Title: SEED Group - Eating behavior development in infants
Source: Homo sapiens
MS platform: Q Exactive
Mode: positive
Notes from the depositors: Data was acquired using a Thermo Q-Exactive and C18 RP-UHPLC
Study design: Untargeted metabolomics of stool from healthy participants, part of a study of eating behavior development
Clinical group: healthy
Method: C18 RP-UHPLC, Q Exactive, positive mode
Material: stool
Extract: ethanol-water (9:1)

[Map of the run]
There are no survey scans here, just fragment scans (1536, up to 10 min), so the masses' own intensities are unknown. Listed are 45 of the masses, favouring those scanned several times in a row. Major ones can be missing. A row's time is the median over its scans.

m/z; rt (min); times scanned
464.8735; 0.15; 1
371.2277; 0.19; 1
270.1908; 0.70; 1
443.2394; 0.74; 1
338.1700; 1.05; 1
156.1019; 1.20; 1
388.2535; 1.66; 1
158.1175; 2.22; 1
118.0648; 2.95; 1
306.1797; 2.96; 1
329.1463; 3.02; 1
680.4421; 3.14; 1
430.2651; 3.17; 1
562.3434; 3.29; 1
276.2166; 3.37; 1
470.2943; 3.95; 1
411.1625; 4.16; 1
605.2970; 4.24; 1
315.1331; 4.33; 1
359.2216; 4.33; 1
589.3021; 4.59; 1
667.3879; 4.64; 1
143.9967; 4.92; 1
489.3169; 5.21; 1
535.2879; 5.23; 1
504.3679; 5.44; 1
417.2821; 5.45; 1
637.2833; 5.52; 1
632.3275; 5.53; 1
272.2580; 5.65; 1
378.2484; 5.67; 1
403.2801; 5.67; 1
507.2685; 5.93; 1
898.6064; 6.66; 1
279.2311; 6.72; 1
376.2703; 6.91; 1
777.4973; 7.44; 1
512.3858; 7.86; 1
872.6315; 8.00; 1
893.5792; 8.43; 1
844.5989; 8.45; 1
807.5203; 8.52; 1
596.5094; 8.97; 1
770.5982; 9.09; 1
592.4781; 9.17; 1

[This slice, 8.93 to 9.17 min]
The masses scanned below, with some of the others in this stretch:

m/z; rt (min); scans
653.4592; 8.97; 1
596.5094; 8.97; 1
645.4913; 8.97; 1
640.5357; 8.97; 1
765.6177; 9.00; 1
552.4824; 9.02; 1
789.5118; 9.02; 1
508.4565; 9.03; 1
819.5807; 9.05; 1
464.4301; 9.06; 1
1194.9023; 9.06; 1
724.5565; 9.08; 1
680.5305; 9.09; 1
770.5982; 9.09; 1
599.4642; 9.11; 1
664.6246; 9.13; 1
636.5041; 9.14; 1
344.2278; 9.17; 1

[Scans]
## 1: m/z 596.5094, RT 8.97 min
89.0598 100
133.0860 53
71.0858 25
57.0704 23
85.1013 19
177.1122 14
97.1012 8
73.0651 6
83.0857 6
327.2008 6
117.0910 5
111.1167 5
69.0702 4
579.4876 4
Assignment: Tentatively CCCCCCCCCCCCCCCCCCOCCOCCOCCOCCOCCOCCOCCO or a related isomer (C32H66O8, [M+NH4]+). Class: Organooxygen compounds.
Assigned peaks: 327.2008: C14H31O8+; 117.0910: C6H13O2+; 111.1167: C8H15+; 97.1012: C7H13+; 85.1013: C6H13+; 83.0857: C6H11+; 73.0651: C4H9O+; 71.0858: C5H11+; 69.0702: C5H9+; 57.0704: C4H9+

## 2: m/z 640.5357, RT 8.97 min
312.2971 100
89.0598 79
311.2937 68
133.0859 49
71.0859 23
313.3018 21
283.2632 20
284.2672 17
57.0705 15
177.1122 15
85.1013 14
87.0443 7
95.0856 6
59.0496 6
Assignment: Ion formula C34H74NO9+; adduct and structure open.
Assigned peaks: 311.2937: C20H39O2+; 283.2632: C18H35O2+; 95.0856: C7H11+; 87.0443: C4H7O2+; 85.1013: C6H13+; 71.0859: C5H11+; 59.0496: C3H7O+; 57.0705: C4H9+

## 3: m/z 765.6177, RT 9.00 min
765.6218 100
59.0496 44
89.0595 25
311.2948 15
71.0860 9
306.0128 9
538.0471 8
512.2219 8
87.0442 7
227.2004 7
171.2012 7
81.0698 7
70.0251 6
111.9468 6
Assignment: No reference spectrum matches. Formula: undetermined. Fragments with one fitting formula: 89.0595 C4H9O2+, 87.0442 C4H7O2+, 81.0698 C6H9+, 71.0860 C5H11+, 59.0496 C3H7O+.

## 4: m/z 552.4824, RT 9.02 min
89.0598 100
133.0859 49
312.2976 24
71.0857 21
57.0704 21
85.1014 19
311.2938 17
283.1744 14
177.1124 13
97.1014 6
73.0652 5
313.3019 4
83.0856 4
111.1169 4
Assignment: Tentatively CCCCCCCCCCCCCCCCCCOCCOCCOCCOCCOCCOCCO or a related isomer (C30H62O7, [M+NH4]+). Class: Organooxygen compounds.
Assigned peaks: 283.1744: C12H27O7+; 97.1014: C7H13+; 85.1014: C6H13+; 83.0856: C6H11+; 73.0652: C4H9O+; 71.0857: C5H11+; 57.0704: C4H9+

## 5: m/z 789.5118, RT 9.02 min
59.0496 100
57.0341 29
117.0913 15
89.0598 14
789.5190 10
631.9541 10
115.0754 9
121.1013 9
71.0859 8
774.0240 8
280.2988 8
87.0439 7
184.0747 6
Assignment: Tentatively CCCCCCCCCCCC(=O)OCCOCCOCCOCCOCCOCCOCCOCCOCCOC(=O)CCCCCCCCC or a related isomer (C40H78O12, [M+K]+). Another ion of the same compound would help confirm this.
Assigned peaks: 789.5190: precursor; 121.1013: C9H13+; 117.0913: C6H13O2+; 115.0754: C6H11O2+; 89.0598: C4H9O2+; 87.0439: C4H7O2+; 71.0859: C5H11+; 59.0496: C3H7O+; 57.0341: C3H5O+

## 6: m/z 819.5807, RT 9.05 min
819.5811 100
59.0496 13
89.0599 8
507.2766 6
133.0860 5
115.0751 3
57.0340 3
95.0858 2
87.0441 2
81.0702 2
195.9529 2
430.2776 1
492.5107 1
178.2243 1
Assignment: Best ion formula, uncertain: C42H84NaO13+. Another ion of the same compound would help confirm this.
Assigned peaks: 819.5811: precursor; 507.2766: C22H44NaO11+; 115.0751: C6H11O2+; 95.0858: C7H11+; 89.0599: C4H9O2+; 87.0441: C4H7O2+; 81.0702: C6H9+; 59.0496: C3H7O+; 57.0340: C3H5O+

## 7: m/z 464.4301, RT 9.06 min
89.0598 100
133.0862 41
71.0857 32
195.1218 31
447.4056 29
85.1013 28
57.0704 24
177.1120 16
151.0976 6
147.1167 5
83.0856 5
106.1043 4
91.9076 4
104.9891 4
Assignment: Tentatively 2-[2-[2-(2-octadecoxyethoxy)ethoxy]ethoxy]ethanol, CCCCCCCCCCCCCCCCCCOCCOCCOCCOCCO or a related isomer (C26H54O5, [M+NH4]+). Class: Organooxygen compounds.
Assigned peaks: 447.4056: C26H55O5+ (NH3 lost); 195.1218: C8H19O5+; 147.1167: C11H15+; 85.1013: C6H13+; 83.0856: C6H11+; 71.0857: C5H11+; 57.0704: C4H9+

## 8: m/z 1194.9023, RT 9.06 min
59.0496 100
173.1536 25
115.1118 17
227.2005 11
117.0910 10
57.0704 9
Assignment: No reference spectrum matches. Formula: undetermined. Fragments with one fitting formula: 115.1118 C7H15O+, 59.0496 C3H7O+, 57.0704 C4H9+.

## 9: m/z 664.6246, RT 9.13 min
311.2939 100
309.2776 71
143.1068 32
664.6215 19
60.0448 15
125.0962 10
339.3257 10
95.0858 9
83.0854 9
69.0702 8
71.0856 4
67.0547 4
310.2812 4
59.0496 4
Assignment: Ion C42H82NO4+, likely [M]+ of C42H82NO4; structure open.
Assigned peaks: 664.6215: precursor; 339.3257: C22H43O2+; 311.2939: C20H39O2+; 309.2776: C20H37O2+; 143.1068: C8H15O2+; 125.0962: C8H13O+; 95.0858: C7H11+; 83.0854: C6H11+; 71.0856: C5H11+; 69.0702: C5H9+; 67.0547: C5H7+; 60.0448: C2H6NO+
Structure candidates for C42H82NO4 [M]+, most likely first: CCCCCCCCC=CCCCCCCCC(=O)OCC[N+](C)(C)CCOC(=O)CCCCCCCCCCCCCCCCC (in silico) (0.19); other (0.81)

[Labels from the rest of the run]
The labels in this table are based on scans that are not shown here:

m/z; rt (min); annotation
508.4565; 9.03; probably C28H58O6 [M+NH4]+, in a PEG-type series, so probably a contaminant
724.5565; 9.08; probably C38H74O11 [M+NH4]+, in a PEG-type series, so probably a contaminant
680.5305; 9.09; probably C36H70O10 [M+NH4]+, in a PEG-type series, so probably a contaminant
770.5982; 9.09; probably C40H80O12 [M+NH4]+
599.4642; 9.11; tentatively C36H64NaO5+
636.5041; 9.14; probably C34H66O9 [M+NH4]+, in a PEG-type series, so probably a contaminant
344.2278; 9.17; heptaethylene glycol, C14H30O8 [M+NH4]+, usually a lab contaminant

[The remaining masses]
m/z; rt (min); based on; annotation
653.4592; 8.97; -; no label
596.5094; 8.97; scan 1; tentatively CCCCCCCCCCCCCCCCCCOCCOCCOCCOCCOCCOCCOCCO or an isomer, C32H66O8 [M+NH4]+, usually a lab contaminant
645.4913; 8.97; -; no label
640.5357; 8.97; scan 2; C34H74NO9+, in a PEG-type series, so probably a contaminant
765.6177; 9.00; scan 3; no label
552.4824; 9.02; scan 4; tentatively CCCCCCCCCCCCCCCCCCOCCOCCOCCOCCOCCOCCO or an isomer, C30H62O7 [M+NH4]+, usually a lab contaminant
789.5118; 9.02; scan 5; tentatively CCCCCCCCCCCC(=O)OCCOCCOCCOCCOCCOCCOCCOCCOCCOC(=O)CCCCCCCCC or an isomer, C40H78O12 [M+K]+, usually a lab contaminant
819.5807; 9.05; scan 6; tentatively C42H84NaO13+
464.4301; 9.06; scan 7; tentatively 2-[2-[2-(2-octadecoxyethoxy)ethoxy]ethoxy]ethanol or an isomer, C26H54O5 [M+NH4]+, usually a lab contaminant
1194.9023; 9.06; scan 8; no label
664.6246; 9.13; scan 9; probably C42H82NO4 [M]+